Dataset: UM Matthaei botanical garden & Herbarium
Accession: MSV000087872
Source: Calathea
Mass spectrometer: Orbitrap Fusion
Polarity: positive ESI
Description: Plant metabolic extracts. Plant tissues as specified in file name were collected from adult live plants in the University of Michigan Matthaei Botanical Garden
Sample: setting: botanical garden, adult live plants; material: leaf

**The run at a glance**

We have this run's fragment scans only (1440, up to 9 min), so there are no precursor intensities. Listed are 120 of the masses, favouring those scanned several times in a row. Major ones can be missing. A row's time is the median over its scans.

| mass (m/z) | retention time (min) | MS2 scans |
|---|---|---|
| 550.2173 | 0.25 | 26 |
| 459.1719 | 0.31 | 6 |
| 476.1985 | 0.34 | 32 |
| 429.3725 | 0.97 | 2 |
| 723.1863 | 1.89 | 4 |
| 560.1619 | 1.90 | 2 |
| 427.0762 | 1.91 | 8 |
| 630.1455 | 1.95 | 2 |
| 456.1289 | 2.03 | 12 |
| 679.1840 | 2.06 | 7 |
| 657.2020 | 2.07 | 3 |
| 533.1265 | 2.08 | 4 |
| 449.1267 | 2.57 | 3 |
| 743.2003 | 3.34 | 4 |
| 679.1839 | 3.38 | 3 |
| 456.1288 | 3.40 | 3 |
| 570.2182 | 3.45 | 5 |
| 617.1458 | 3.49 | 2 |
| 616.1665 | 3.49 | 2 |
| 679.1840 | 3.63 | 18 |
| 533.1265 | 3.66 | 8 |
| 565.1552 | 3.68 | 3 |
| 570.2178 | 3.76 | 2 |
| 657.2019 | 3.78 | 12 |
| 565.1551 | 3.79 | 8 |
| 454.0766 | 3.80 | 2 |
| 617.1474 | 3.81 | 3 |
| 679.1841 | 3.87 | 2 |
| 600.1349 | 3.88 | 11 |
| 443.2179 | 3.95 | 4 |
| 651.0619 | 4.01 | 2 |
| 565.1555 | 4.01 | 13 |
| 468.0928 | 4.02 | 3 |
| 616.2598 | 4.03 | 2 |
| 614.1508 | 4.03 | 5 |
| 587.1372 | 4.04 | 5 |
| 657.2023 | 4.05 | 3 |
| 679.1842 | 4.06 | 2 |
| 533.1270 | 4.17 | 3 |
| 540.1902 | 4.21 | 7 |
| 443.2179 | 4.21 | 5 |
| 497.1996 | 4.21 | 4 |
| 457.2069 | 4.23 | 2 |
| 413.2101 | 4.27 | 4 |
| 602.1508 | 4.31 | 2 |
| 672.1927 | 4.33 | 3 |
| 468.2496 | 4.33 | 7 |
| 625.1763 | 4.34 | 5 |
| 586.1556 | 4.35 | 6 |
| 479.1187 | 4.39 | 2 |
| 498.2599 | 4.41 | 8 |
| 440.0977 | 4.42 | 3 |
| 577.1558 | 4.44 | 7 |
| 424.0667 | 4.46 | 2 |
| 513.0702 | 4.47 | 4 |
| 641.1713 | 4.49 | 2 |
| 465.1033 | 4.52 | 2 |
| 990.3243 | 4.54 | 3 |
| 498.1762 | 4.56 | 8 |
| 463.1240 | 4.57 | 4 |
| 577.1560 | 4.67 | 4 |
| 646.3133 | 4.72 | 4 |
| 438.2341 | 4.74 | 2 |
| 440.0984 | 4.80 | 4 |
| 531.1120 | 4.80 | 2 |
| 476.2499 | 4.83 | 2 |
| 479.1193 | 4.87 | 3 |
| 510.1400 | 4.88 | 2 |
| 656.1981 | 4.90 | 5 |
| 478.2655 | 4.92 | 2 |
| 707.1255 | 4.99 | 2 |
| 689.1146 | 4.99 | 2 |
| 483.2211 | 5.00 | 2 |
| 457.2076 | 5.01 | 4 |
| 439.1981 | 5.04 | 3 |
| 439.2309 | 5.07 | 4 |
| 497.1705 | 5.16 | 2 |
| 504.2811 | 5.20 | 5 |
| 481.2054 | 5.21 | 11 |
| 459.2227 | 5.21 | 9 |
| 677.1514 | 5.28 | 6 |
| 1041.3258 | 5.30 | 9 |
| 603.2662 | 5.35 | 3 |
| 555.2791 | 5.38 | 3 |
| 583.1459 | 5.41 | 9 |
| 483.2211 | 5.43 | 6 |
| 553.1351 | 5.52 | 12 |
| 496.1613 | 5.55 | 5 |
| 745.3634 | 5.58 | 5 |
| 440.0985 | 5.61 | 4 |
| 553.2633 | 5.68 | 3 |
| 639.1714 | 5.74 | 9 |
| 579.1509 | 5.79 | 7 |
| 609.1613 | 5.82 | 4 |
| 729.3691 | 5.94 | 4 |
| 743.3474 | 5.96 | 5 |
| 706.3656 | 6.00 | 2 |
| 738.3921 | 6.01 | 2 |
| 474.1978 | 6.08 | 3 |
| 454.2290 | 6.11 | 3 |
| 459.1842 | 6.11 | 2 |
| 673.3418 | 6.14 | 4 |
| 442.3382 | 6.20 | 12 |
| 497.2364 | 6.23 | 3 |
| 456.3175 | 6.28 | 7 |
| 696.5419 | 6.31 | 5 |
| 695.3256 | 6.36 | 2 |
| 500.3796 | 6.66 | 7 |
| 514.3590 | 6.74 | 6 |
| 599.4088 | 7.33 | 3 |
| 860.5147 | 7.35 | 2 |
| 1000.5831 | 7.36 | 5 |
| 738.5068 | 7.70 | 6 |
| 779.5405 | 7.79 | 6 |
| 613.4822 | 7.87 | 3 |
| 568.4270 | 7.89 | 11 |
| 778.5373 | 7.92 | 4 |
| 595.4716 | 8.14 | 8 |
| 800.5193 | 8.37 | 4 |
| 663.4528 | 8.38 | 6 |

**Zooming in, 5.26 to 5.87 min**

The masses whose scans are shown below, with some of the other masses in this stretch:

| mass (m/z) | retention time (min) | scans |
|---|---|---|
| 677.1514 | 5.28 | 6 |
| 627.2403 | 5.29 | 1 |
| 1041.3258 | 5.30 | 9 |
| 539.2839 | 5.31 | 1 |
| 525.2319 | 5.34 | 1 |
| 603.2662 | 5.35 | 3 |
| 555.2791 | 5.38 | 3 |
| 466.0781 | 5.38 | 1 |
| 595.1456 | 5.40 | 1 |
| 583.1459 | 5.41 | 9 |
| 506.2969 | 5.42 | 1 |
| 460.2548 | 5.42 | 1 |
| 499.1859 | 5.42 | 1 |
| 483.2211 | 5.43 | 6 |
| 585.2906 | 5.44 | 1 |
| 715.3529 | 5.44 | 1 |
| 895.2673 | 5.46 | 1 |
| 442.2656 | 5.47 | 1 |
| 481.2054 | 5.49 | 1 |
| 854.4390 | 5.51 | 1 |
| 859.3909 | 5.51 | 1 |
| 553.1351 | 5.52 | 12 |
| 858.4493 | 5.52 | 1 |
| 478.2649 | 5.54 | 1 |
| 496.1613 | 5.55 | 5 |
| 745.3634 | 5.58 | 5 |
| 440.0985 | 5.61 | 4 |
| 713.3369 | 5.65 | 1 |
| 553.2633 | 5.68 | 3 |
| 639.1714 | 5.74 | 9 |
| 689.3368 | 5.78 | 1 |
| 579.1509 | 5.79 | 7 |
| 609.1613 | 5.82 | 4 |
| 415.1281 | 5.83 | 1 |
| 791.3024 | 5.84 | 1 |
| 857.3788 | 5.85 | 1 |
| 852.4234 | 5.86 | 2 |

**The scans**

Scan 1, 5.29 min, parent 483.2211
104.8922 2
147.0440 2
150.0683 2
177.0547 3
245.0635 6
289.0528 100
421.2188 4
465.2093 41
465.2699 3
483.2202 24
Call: Ion formula probably C24H35O10+. A better scan would help confirm this.

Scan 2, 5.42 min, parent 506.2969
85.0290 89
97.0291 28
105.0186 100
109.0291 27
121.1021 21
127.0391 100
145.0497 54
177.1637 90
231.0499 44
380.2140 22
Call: Ion formula probably C24H44NO10+. Estimated probability 0.80.
Fragment ions:
- 85.0290 C4H5O2+
- 97.0291 C5H5O2+
- 105.0186 C3H5O4+
- 109.0291 C6H5O2+
- 121.1021 C9H13+
- 127.0391 C6H7O3+
- 145.0497 C6H9O4+
- 177.1637 C13H21+
- 231.0499 C9H11O7+

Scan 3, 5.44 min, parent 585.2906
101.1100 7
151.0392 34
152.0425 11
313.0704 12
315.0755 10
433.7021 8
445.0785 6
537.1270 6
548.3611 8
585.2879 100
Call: The ion is C27H46NaO12+. A better scan would help confirm this.

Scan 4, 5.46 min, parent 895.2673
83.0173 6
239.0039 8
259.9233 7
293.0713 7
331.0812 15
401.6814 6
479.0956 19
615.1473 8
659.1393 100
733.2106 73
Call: Likely formula C44H46O20 ([M+H]+, ion C44H47O20+). A better scan would help confirm this. Estimated probability 0.74.
Ranked candidates for C44H46O20 [M+H]+:
- Smilaside f, COc1cc(C=CC(=O)OCC2OC(COC(=O)C=Cc3ccc(O)cc3)(OC3OC(COC(C)=O)C(O)C(O)C3OC(C)=O)C(OC(=O)C=Cc3ccc(O)cc3)C2O)ccc1O 0.14
- COc1cc(C=CC(=O)OCC2OC(OC3(COC(C)=O)OC(COC(=O)C=Cc4ccc(O)cc4)C(O)C3OC(=O)C=Cc3ccc(O)cc3)C(OC(C)=O)C(O)C2O)ccc1O 0.05
- none of these 0.81
Fragment ions:
- 239.0039 C6H7O10+
- 293.0713 C7H17O12+
- 331.0812 C17H15O7+
- 479.0956 C25H19O10+
- 615.1473 C33H27O12+
- 659.1393 C34H27O14+
- 733.2106 C38H37O15+

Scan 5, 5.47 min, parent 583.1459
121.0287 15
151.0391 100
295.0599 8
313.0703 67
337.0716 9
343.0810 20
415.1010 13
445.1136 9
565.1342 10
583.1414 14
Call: Likely formula C29H26O13 ([M+H]+, ion C29H27O13+). Estimated probability 0.98. Likely class: Flavonoids.
Ranked candidates for C29H26O13 [M+H]+:
- 2''-O-Vanilloylvitexin, COc1cc(C(=O)OC2C(c3c(O)cc(O)c4c(=O)cc(-c5ccc(O)cc5)oc34)OC(CO)C(O)C2O)ccc1O 0.06
- COc1cc(C(=O)OCC2OC(c3c(O)cc4oc(-c5ccc(O)cc5)cc(=O)c4c3O)C(O)C(O)C2O)ccc1O (in silico) 0.04
- none of these 0.90
Fragment ions:
- 121.0287 C7H5O2+
- 151.0391 C8H7O3+
- 295.0599 C17H11O5+
- 313.0703 C17H13O6+
- 337.0716 C19H13O6+
- 343.0810 C18H15O7+
- 415.1010 C21H19O9+
- 445.1136 C22H21O10+
- 565.1342 C29H25O12+ (loss of H2O)
- 583.1414 precursor

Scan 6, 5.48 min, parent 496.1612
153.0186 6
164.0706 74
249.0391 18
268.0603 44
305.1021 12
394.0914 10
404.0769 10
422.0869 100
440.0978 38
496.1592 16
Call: Precursor loses C4H8 to 440.0978. Tentative formulas, best first: C26H26NO9+ 0.77. If right, neutral C26H25NO9, [M+H]+. Under C26H26NO9+: assigned product ions: 440.0978 C22H18NO9+, 422.0869 C22H16NO8+, 394.0914 C21H16NO7+, 305.1021 C16H17O6+, 268.0603 C15H10NO4+, 249.0391 C12H9O6+, 164.0706 C9H10NO2+, 153.0186 C7H5O4+. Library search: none.

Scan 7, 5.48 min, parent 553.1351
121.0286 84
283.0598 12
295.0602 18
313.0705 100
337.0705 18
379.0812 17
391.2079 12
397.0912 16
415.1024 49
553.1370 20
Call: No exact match. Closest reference: Vitexin 2''-O-p-coumarate, O=C(C=Cc1ccc(O)cc1)OC1C(c2c(O)cc(O)c3c(=O)cc(-c4ccc(O)cc4)oc23)OC(CO)C(O)C1O ([M+H]+ 579.1497), shifted by -26.0157 (-C2H2). Likely C28H24O12, observed as [M+H]+. The link is tentative.
Fragment ions:
- 121.0286 C7H5O2+
- 283.0598 C16H11O5+
- 295.0602 C17H11O5+
- 313.0705 C17H13O6+
- 337.0705 C19H13O6+
- 379.0812 C21H15O7+
- 397.0912 C21H17O8+
- 415.1024 C21H19O9+
- 553.1370 precursor

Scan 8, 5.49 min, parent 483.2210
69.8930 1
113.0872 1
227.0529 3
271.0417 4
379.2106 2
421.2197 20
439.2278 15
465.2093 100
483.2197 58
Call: Likely formula C22H36O10 ([M+Na]+, ion C22H36NaO10+). Estimated probability 0.94.
Fragment ions:
- 271.0417 C9H12NaO8+
- 421.2197 C21H34NaO7+ (loss of CH2O3)
- 465.2093 C22H34NaO9+ (loss of H2O)
- 483.2197 precursor

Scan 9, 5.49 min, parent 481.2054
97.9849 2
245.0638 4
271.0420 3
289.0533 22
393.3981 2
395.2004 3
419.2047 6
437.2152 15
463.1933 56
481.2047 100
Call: Likely formula C22H34O10 ([M+Na]+, ion C22H34NaO10+). Estimated probability 0.97.
Ranked candidates for C22H34O10 [M+Na]+:
- CC1=CC(O)CC(C)(C)C1C=CC(C)OC1OC(COC(=O)CC(=O)O)C(O)C(O)C1O (in silico) 0.10
- CC1=C(C=CC(C)O)C(C)(C)CC(OC2OC(COC(=O)CC(=O)O)C(O)C(O)C2O)C1 (in silico) 0.04
- none of these 0.86
Fragment ions:
- 245.0638 C8H14NaO7+
- 271.0420 C9H12NaO8+
- 289.0533 C9H14NaO9+
- 419.2047 C21H32NaO7+ (loss of CH2O3)
- 437.2152 C21H34NaO8+ (loss of CO2)
- 463.1933 C22H32NaO9+ (loss of H2O)
- 481.2047 precursor

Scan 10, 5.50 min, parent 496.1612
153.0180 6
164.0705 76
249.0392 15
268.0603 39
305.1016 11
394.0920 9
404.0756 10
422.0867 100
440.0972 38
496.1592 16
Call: Precursor loses C4H8 to 440.0972. Tentative formulas, best first: C26H26NO9+ 0.88. Under C26H26NO9+: fragments: 440.0972 C22H18NO9+, 422.0867 C22H16NO8+, 394.0920 C21H16NO7+, 305.1016 C16H17O6+, 268.0603 C15H10NO4+, 249.0392 C12H9O6+, 164.0705 C9H10NO2+, 153.0180 C7H5O4+. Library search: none.

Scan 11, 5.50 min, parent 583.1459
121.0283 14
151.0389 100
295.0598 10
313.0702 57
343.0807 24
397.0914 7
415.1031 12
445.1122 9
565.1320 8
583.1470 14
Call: Likely formula C29H26O13 ([M+H]+, ion C29H27O13+). Estimated probability 0.98. Likely class: Flavonoids.
Ranked candidates for C29H26O13 [M+H]+:
- 2''-O-Vanilloylvitexin, COc1cc(C(=O)OC2C(c3c(O)cc(O)c4c(=O)cc(-c5ccc(O)cc5)oc34)OC(CO)C(O)C2O)ccc1O 0.06
- COc1cc(C(=O)OCC2OC(c3c(O)cc4oc(-c5ccc(O)cc5)cc(=O)c4c3O)C(O)C(O)C2O)ccc1O (in silico) 0.04
- none of these 0.90
Fragment ions:
- 121.0283 C7H5O2+
- 151.0389 C8H7O3+
- 295.0598 C17H11O5+
- 313.0702 C17H13O6+
- 343.0807 C18H15O7+
- 397.0914 C21H17O8+
- 415.1031 C21H19O9+
- 445.1122 C22H21O10+
- 565.1320 C29H25O12+ (loss of H2O)
- 583.1470 precursor

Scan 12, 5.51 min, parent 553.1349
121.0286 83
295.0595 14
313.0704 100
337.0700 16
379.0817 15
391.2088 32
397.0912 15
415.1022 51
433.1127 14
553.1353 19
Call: Likely formula C28H24O12 ([M+H]+, ion C28H25O12+). Estimated probability 0.99. Likely class: Flavonoids.
Ranked candidates for C28H24O12 [M+H]+:
- Vitexin 2''-p-hydroxybenzoate, O=C(OC1C(c2c(O)cc(O)c3c(=O)cc(-c4ccc(O)cc4)oc23)OC(CO)C(O)C1O)c1ccc(O)cc1 0.09
- O=C(OC1C(c2c(O)cc3oc(-c4ccc(O)cc4)cc(=O)c3c2O)OC(CO)C(O)C1O)c1ccc(O)cc1 (in silico) 0.04
- none of these 0.87
Fragment ions:
- 121.0286 C7H5O2+
- 295.0595 C17H11O5+
- 313.0704 C17H13O6+
- 337.0700 C19H13O6+
- 379.0817 C21H15O7+
- 397.0912 C21H17O8+
- 415.1022 C21H19O9+
- 433.1127 C21H21O10+
- 553.1353 precursor

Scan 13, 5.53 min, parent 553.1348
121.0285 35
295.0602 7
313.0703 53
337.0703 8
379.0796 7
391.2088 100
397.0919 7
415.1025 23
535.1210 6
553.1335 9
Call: Likely formula C28H24O12 ([M+H]+, ion C28H25O12+). Estimated probability 0.97. Likely class: Flavonoids.
Ranked candidates for C28H24O12 [M+H]+:
- Vitexin 2''-p-hydroxybenzoate, O=C(OC1C(c2c(O)cc(O)c3c(=O)cc(-c4ccc(O)cc4)oc23)OC(CO)C(O)C1O)c1ccc(O)cc1 0.09
- O=C(OC1C(c2c(O)cc3oc(-c4ccc(O)cc4)cc(=O)c3c2O)OC(CO)C(O)C1O)c1ccc(O)cc1 (in silico) 0.04
- none of these 0.87
Fragment ions:
- 121.0285 C7H5O2+
- 295.0602 C17H11O5+
- 313.0703 C17H13O6+
- 337.0703 C19H13O6+
- 379.0796 C21H15O7+
- 397.0919 C21H17O8+
- 415.1025 C21H19O9+
- 535.1210 C28H23O11+ (loss of H2O)
- 553.1335 precursor

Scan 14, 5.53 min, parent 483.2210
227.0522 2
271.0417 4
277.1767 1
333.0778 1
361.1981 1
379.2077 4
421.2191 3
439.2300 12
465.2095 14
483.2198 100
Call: Ion formula probably C22H36NaO10+. Estimated probability 0.53.
Fragment ions:
- 227.0522 C8H12NaO6+
- 271.0417 C9H12NaO8+
- 277.1767 C15H26NaO3+
- 333.0778 C11H18NaO10+
- 361.1981 C19H30NaO5+
- 379.2077 C19H32NaO6+
- 421.2191 C21H34NaO7+ (loss of CH2O3)
- 439.2300 C21H36NaO8+ (loss of CO2)
- 465.2095 C22H34NaO9+ (loss of H2O)
- 483.2198 precursor

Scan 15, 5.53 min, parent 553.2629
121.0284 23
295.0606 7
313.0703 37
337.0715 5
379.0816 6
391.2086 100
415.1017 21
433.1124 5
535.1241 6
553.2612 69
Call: Ion formula probably C26H42NaO11+. Estimated probability 0.51.
Fragment ions:
- 121.0284 C7H5O2+
- 295.0606 C17H11O5+
- 391.2086 C20H32NaO6+
- 553.2612 precursor

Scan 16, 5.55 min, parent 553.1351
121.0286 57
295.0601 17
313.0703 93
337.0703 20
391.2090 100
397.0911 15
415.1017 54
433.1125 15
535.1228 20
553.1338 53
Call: Likely formula C28H24O12 ([M+H]+, ion C28H25O12+). Estimated probability 0.99. Likely class: Flavonoids.
Ranked candidates for C28H24O12 [M+H]+:
- Vitexin 2''-p-hydroxybenzoate, O=C(OC1C(c2c(O)cc(O)c3c(=O)cc(-c4ccc(O)cc4)oc23)OC(CO)C(O)C1O)c1ccc(O)cc1 0.09
- O=C(OC1C(c2c(O)cc3oc(-c4ccc(O)cc4)cc(=O)c3c2O)OC(CO)C(O)C1O)c1ccc(O)cc1 (in silico) 0.04
- none of these 0.87
Fragment ions:
- 121.0286 C7H5O2+
- 295.0601 C17H11O5+
- 313.0703 C17H13O6+
- 337.0703 C19H13O6+
- 397.0911 C21H17O8+
- 415.1017 C21H19O9+
- 433.1125 C21H21O10+
- 535.1228 C28H23O11+ (loss of H2O)
- 553.1338 precursor

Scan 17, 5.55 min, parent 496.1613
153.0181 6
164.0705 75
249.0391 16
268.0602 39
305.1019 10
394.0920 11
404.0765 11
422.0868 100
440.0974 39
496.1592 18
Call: Precursor loses C4H8 to 440.0974. Tentative formulas, best first: C26H26NO9+ 0.76. If right, neutral C26H25NO9, [M+H]+. Under C26H26NO9+: assigned ions: 440.0974 C22H18NO9+, 422.0868 C22H16NO8+, 394.0920 C21H16NO7+, 305.1019 C16H17O6+, 268.0602 C15H10NO4+, 249.0391 C12H9O6+, 164.0705 C9H10NO2+, 153.0181 C7H5O4+. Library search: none.

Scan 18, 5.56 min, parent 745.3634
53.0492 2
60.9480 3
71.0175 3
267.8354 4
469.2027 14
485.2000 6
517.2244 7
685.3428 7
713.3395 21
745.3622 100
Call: Precursor loses CH4O to 713.3395, C2H4O2 to 685.3428. Tentative formulas, best first: C34H58NaO16+ 0.20. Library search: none.

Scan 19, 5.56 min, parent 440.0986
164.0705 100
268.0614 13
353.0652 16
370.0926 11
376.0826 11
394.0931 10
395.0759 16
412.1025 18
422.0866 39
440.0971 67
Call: Likely formula C22H17NO9 ([M+H]+, ion C22H18NO9+). Estimated probability 0.83.
Fragment ions:
- 164.0705 C9H10NO2+
- 268.0614 C15H10NO4+
- 353.0652 C19H13O7+ (loss of C3H5NO2)
- 370.0926 C19H16NO7+ (loss of C3H2O2)
- 376.0826 C21H14NO6+ (loss of CH2O2 + H2O)
- 394.0931 C21H16NO7+ (loss of CH2O2)
- 395.0759 C21H15O8+ (loss of CH3NO)
- 412.1025 C21H18NO8+ (loss of CO)
- 422.0866 C22H16NO8+ (loss of H2O)
- 440.0971 precursor

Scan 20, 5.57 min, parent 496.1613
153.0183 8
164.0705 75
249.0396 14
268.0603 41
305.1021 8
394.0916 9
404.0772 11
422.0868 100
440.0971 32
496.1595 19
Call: Precursor loses C4H8 to 440.0971. Tentative formulas, best first: C26H26NO9+ 0.76. If right, neutral C26H25NO9, [M+H]+. Under C26H26NO9+: fragments: 440.0971 C22H18NO9+, 422.0868 C22H16NO8+, 394.0916 C21H16NO7+, 305.1021 C16H17O6+, 268.0603 C15H10NO4+, 249.0396 C12H9O6+, 164.0705 C9H10NO2+, 153.0183 C7H5O4+. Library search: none.

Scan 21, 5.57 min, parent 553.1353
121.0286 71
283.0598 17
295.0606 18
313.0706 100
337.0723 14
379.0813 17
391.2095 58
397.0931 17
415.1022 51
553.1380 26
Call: Likely formula C28H24O12 ([M+H]+, ion C28H25O12+). Estimated probability 0.98. Likely class: Flavonoids.
Ranked candidates for C28H24O12 [M+H]+:
- Vitexin 2''-p-hydroxybenzoate, O=C(OC1C(c2c(O)cc(O)c3c(=O)cc(-c4ccc(O)cc4)oc23)OC(CO)C(O)C1O)c1ccc(O)cc1 0.09
- O=C(OC1C(c2c(O)cc3oc(-c4ccc(O)cc4)cc(=O)c3c2O)OC(CO)C(O)C1O)c1ccc(O)cc1 (in silico) 0.04
- none of these 0.87
Fragment ions:
- 121.0286 C7H5O2+
- 283.0598 C16H11O5+
- 295.0606 C17H11O5+
- 313.0706 C17H13O6+
- 337.0723 C19H13O6+
- 379.0813 C21H15O7+
- 397.0931 C21H17O8+
- 415.1022 C21H19O9+
- 553.1380 precursor

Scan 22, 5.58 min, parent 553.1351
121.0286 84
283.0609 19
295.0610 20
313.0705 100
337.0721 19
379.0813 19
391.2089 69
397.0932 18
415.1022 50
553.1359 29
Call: Likely formula C28H24O12 ([M+H]+, ion C28H25O12+). Estimated probability 0.98. Likely class: Flavonoids.
Ranked candidates for C28H24O12 [M+H]+:
- Vitexin 2''-p-hydroxybenzoate, O=C(OC1C(c2c(O)cc(O)c3c(=O)cc(-c4ccc(O)cc4)oc23)OC(CO)C(O)C1O)c1ccc(O)cc1 0.09
- O=C(OC1C(c2c(O)cc3oc(-c4ccc(O)cc4)cc(=O)c3c2O)OC(CO)C(O)C1O)c1ccc(O)cc1 (in silico) 0.04
- none of these 0.87
Fragment ions:
- 121.0286 C7H5O2+
- 283.0609 C16H11O5+
- 295.0610 C17H11O5+
- 313.0705 C17H13O6+
- 337.0721 C19H13O6+
- 379.0813 C21H15O7+
- 397.0932 C21H17O8+
- 415.1022 C21H19O9+
- 553.1359 precursor

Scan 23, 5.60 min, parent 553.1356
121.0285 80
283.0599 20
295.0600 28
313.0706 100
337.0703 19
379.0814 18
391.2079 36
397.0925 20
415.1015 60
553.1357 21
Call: Likely formula C28H24O12 ([M+H]+, ion C28H25O12+). Estimated probability 0.99. Likely class: Flavonoids.
Ranked candidates for C28H24O12 [M+H]+:
- Vitexin 2''-p-hydroxybenzoate, O=C(OC1C(c2c(O)cc(O)c3c(=O)cc(-c4ccc(O)cc4)oc23)OC(CO)C(O)C1O)c1ccc(O)cc1 0.09
- O=C(OC1C(c2c(O)cc3oc(-c4ccc(O)cc4)cc(=O)c3c2O)OC(CO)C(O)C1O)c1ccc(O)cc1 (in silico) 0.04
- none of these 0.87
Fragment ions:
- 121.0285 C7H5O2+
- 283.0599 C16H11O5+
- 295.0600 C17H11O5+
- 313.0706 C17H13O6+
- 337.0703 C19H13O6+
- 379.0814 C21H15O7+
- 397.0925 C21H17O8+
- 415.1015 C21H19O9+
- 553.1357 precursor

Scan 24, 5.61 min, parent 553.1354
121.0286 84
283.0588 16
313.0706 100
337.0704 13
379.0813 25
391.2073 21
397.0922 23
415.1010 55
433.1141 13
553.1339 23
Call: Likely formula C28H24O12 ([M+H]+, ion C28H25O12+). Estimated probability 0.98. Likely class: Flavonoids.
Ranked candidates for C28H24O12 [M+H]+:
- Vitexin 2''-p-hydroxybenzoate, O=C(OC1C(c2c(O)cc(O)c3c(=O)cc(-c4ccc(O)cc4)oc23)OC(CO)C(O)C1O)c1ccc(O)cc1 0.09
- O=C(OC1C(c2c(O)cc3oc(-c4ccc(O)cc4)cc(=O)c3c2O)OC(CO)C(O)C1O)c1ccc(O)cc1 (in silico) 0.04
- none of these 0.87
Fragment ions:
- 121.0286 C7H5O2+
- 283.0588 C16H11O5+
- 313.0706 C17H13O6+
- 337.0704 C19H13O6+
- 379.0813 C21H15O7+
- 397.0922 C21H17O8+
- 415.1010 C21H19O9+
- 433.1141 C21H21O10+
- 553.1339 precursor

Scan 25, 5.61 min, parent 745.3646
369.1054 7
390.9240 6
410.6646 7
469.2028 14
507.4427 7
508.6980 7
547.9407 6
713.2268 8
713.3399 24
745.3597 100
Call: Precursor loses CH4O to 713.3399. No confident formula. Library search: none.

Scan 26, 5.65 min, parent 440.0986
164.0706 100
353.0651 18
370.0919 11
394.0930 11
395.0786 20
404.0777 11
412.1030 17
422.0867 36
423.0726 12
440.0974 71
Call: Likely formula C22H17NO9 ([M+H]+, ion C22H18NO9+). Estimated probability 0.83.
Fragment ions:
- 164.0706 C9H10NO2+
- 353.0651 C19H13O7+ (loss of C3H5NO2)
- 370.0919 C19H16NO7+ (loss of C3H2O2)
- 394.0930 C21H16NO7+ (loss of CH2O2)
- 395.0786 C21H15O8+ (loss of CH3NO)
- 404.0777 C22H14NO7+ (loss of 2 H2O)
- 412.1030 C21H18NO8+ (loss of CO)
- 422.0867 C22H16NO8+ (loss of H2O)
- 423.0726 C22H15O9+ (loss of NH3)
- 440.0974 precursor

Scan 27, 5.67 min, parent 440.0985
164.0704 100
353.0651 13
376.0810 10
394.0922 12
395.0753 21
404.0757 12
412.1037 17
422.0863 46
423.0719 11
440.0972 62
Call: Likely formula C22H17NO9 ([M+H]+, ion C22H18NO9+). Estimated probability 0.83.
Fragment ions:
- 164.0704 C9H10NO2+
- 353.0651 C19H13O7+ (loss of C3H5NO2)
- 376.0810 C21H14NO6+ (loss of CH2O2 + H2O)
- 394.0922 C21H16NO7+ (loss of CH2O2)
- 395.0753 C21H15O8+ (loss of CH3NO)
- 404.0757 C22H14NO7+ (loss of 2 H2O)
- 412.1037 C21H18NO8+ (loss of CO)
- 422.0863 C22H16NO8+ (loss of H2O)
- 423.0719 C22H15O9+ (loss of NH3)
- 440.0972 precursor

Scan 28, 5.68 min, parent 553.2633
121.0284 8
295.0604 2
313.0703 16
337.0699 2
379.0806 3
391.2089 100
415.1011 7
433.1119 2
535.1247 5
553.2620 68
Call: Ion formula probably C26H42NaO11+. Estimated probability 0.51.
Fragment ions:
- 121.0284 C7H5O2+
- 391.2089 C20H32NaO6+
- 553.2620 precursor

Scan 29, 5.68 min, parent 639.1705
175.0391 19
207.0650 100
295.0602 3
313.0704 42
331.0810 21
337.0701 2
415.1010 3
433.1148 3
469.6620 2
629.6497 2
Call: Tentatively COc1cc(C=CC(=O)OC2C(c3c(O)cc4oc(-c5ccc(O)cc5)cc(=O)c4c3O)OC(CO)C(O)C2O)cc(OC)c1O or a related isomer (C32H30O14, [M+H]+). Estimated probability 0.53. Likely class: Flavonoids.
Ranked candidates for C32H30O14 [M+H]+:
- COc1cc(C=CC(=O)OC2C(c3c(O)cc4oc(-c5ccc(O)cc5)cc(=O)c4c3O)OC(CO)C(O)C2O)cc(OC)c1O 0.35
- COc1cc(C=CC(=O)Oc2cc3oc(-c4ccc(O)cc4)cc(=O)c3c(O)c2C2OC(CO)C(O)C(O)C2O)cc(OC)c1O 0.04
- COc1cc(C=CC(=O)OCC2OC(c3c(O)cc4oc(-c5ccc(O)cc5)cc(=O)c4c3O)C(O)C(O)C2O)cc(OC)c1O (in silico) 0.03
- none of these 0.58
Fragment ions:
- 175.0391 C10H7O3+
- 207.0650 C11H11O4+
- 313.0704 C17H13O6+
- 331.0810 C17H15O7+

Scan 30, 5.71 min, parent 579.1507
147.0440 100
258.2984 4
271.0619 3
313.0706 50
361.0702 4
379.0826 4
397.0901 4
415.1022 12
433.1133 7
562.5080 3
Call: Likely formula C30H26O12 ([M+H]+, ion C30H27O12+). Estimated probability 0.97. Likely class: Flavonoids.
Ranked candidates for C30H26O12 [M+H]+:
- Vitexin 2''-O-p-coumarate, O=C(C=Cc1ccc(O)cc1)OC1C(c2c(O)cc(O)c3c(=O)cc(-c4ccc(O)cc4)oc23)OC(CO)C(O)C1O 0.32
- O=C(C=Cc1ccc(O)cc1)OCC1OC(c2c(O)cc(O)c3c(=O)cc(-c4ccc(O)cc4)oc23)C(O)C(O)C1O (in silico) 0.14
- none of these 0.54
Fragment ions:
- 147.0440 C9H7O2+
- 313.0706 C17H13O6+
- 379.0826 C21H15O7+
- 397.0901 C21H17O8+
- 415.1022 C21H19O9+
- 433.1133 C21H21O10+

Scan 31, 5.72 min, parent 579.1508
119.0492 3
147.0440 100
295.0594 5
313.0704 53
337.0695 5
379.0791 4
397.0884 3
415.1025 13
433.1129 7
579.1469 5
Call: Likely formula C30H26O12 ([M+H]+, ion C30H27O12+). Estimated probability 0.99. Likely class: Flavonoids.
Ranked candidates for C30H26O12 [M+H]+:
- Vitexin 2''-O-p-coumarate, O=C(C=Cc1ccc(O)cc1)OC1C(c2c(O)cc(O)c3c(=O)cc(-c4ccc(O)cc4)oc23)OC(CO)C(O)C1O 0.32
- O=C(C=Cc1ccc(O)cc1)OCC1OC(c2c(O)cc(O)c3c(=O)cc(-c4ccc(O)cc4)oc23)C(O)C(O)C1O (in silico) 0.14
- none of these 0.54
Fragment ions:
- 147.0440 C9H7O2+
- 295.0594 C17H11O5+
- 313.0704 C17H13O6+
- 337.0695 C19H13O6+
- 415.1025 C21H19O9+
- 433.1129 C21H21O10+
- 579.1469 precursor

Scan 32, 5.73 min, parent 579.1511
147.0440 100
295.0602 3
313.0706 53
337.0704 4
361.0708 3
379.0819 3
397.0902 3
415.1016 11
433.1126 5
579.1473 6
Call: Likely formula C30H26O12 ([M+H]+, ion C30H27O12+). Estimated probability 0.99. Likely class: Flavonoids.
Ranked candidates for C30H26O12 [M+H]+:
- Vitexin 2''-O-p-coumarate, O=C(C=Cc1ccc(O)cc1)OC1C(c2c(O)cc(O)c3c(=O)cc(-c4ccc(O)cc4)oc23)OC(CO)C(O)C1O 0.32
- O=C(C=Cc1ccc(O)cc1)OCC1OC(c2c(O)cc(O)c3c(=O)cc(-c4ccc(O)cc4)oc23)C(O)C(O)C1O (in silico) 0.14
- none of these 0.54
Fragment ions:
- 147.0440 C9H7O2+
- 313.0706 C17H13O6+
- 415.1016 C21H19O9+
- 433.1126 C21H21O10+
- 579.1473 precursor

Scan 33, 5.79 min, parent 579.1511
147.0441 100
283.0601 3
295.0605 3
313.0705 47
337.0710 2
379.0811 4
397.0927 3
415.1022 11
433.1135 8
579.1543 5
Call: Likely formula C30H26O12 ([M+H]+, ion C30H27O12+). Estimated probability 0.99. Likely class: Flavonoids.
Ranked candidates for C30H26O12 [M+H]+:
- Vitexin 2''-O-p-coumarate, O=C(C=Cc1ccc(O)cc1)OC1C(c2c(O)cc(O)c3c(=O)cc(-c4ccc(O)cc4)oc23)OC(CO)C(O)C1O 0.32
- O=C(C=Cc1ccc(O)cc1)OCC1OC(c2c(O)cc(O)c3c(=O)cc(-c4ccc(O)cc4)oc23)C(O)C(O)C1O (in silico) 0.14
- none of these 0.54
Fragment ions:
- 147.0441 C9H7O2+
- 313.0705 C17H13O6+
- 379.0811 C21H15O7+
- 415.1022 C21H19O9+
- 433.1135 C21H21O10+
- 579.1543 precursor

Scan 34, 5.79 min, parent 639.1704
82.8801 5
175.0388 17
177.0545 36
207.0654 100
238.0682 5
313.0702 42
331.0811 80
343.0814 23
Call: The ion is C32H31O14+. Estimated probability 1.00. Likely class: Flavonoids.
Fragment ions:
- 175.0388 C10H7O3+
- 177.0545 C10H9O3+
- 207.0654 C11H11O4+
- 313.0702 C17H13O6+
- 331.0811 C17H15O7+
- 343.0814 C18H15O7+

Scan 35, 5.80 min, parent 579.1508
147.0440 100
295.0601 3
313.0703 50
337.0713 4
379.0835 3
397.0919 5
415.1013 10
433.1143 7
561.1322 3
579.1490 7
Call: Likely formula C30H26O12 ([M+H]+, ion C30H27O12+). Estimated probability 0.99. Likely class: Flavonoids.
Ranked candidates for C30H26O12 [M+H]+:
- Vitexin 2''-O-p-coumarate, O=C(C=Cc1ccc(O)cc1)OC1C(c2c(O)cc(O)c3c(=O)cc(-c4ccc(O)cc4)oc23)OC(CO)C(O)C1O 0.32
- O=C(C=Cc1ccc(O)cc1)OCC1OC(c2c(O)cc(O)c3c(=O)cc(-c4ccc(O)cc4)oc23)C(O)C(O)C1O (in silico) 0.14
- none of these 0.54
Fragment ions:
- 147.0440 C9H7O2+
- 313.0703 C17H13O6+
- 397.0919 C21H17O8+
- 415.1013 C21H19O9+
- 433.1143 C21H21O10+
- 579.1490 precursor

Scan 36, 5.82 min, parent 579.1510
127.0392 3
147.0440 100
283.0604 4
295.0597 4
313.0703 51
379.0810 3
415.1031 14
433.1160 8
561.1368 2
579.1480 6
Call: Likely formula C30H26O12 ([M+H]+, ion C30H27O12+). Estimated probability 0.98. Likely class: Flavonoids.
Ranked candidates for C30H26O12 [M+H]+:
- Vitexin 2''-O-p-coumarate, O=C(C=Cc1ccc(O)cc1)OC1C(c2c(O)cc(O)c3c(=O)cc(-c4ccc(O)cc4)oc23)OC(CO)C(O)C1O 0.32
- O=C(C=Cc1ccc(O)cc1)OCC1OC(c2c(O)cc(O)c3c(=O)cc(-c4ccc(O)cc4)oc23)C(O)C(O)C1O (in silico) 0.14
- none of these 0.54
Fragment ions:
- 147.0440 C9H7O2+
- 283.0604 C16H11O5+
- 295.0597 C17H11O5+
- 313.0703 C17H13O6+
- 415.1031 C21H19O9+
- 433.1160 C21H21O10+
- 579.1480 precursor

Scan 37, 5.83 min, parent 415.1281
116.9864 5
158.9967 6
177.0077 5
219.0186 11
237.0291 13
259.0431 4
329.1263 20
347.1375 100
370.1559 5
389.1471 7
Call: Precursor loses C3H2O3 to 329.1263. Tentative formulas, best first: C16H23N4O7S+ 0.20. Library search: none.

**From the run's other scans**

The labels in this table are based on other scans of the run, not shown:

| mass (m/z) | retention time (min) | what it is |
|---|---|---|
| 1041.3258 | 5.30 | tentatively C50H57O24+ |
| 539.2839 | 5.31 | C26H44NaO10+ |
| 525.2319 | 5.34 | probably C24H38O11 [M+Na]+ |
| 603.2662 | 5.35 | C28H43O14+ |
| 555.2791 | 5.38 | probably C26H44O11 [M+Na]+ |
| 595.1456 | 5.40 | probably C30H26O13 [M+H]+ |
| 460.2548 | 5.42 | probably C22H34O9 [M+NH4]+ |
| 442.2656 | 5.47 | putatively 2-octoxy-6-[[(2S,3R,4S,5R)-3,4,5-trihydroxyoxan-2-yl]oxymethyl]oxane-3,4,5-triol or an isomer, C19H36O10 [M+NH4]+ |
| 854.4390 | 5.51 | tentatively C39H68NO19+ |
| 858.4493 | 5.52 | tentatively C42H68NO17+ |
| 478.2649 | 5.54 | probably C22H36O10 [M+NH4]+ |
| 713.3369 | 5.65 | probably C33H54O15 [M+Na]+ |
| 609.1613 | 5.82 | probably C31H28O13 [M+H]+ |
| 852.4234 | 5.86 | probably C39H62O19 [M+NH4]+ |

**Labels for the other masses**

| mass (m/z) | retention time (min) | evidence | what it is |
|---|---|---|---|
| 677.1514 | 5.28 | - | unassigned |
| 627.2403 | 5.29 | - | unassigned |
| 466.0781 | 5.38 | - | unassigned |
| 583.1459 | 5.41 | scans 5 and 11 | probably C29H26O13 [M+H]+ |
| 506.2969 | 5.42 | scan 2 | tentatively C24H44NO10+ |
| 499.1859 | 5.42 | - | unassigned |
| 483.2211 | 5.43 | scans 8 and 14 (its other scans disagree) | probably C22H36O10 [M+Na]+ |
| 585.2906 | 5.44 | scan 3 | probably C27H46NaO12+ |
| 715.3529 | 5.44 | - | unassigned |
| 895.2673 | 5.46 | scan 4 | probably C44H46O20 [M+H]+ |
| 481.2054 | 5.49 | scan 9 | probably C22H34O10 [M+Na]+ |
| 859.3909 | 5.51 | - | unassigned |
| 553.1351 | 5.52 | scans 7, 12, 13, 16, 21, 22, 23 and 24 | probably C28H24O12 [M+H]+ |
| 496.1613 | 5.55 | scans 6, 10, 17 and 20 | unassigned |
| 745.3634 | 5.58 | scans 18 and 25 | unassigned |
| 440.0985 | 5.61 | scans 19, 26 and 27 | probably C22H17NO9 [M+H]+ |
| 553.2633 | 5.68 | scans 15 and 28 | tentatively C26H42NaO11+ |
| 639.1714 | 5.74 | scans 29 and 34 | tentatively COc1cc(C=CC(=O)OC2C(c3c(O)cc4oc(-c5ccc(O)cc5)cc(=O)c4c3O)OC(CO)C(O)C2O)cc(OC)c1O or an isomer, C32H30O14 [M+H]+ |
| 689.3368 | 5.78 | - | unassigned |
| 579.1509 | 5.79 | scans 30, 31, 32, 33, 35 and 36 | probably C30H26O12 [M+H]+ |
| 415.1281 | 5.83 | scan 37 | unassigned |
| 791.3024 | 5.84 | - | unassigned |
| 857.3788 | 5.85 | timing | probably [M+Na]+ of the molecule that gives 852.4234 (C39H62O19) |

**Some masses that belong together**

- At 5.86 min, 2 masses probably come from one molecule, C39H62O19: 852.4234 [M+NH4]+ and 857.3788 [M+Na]+.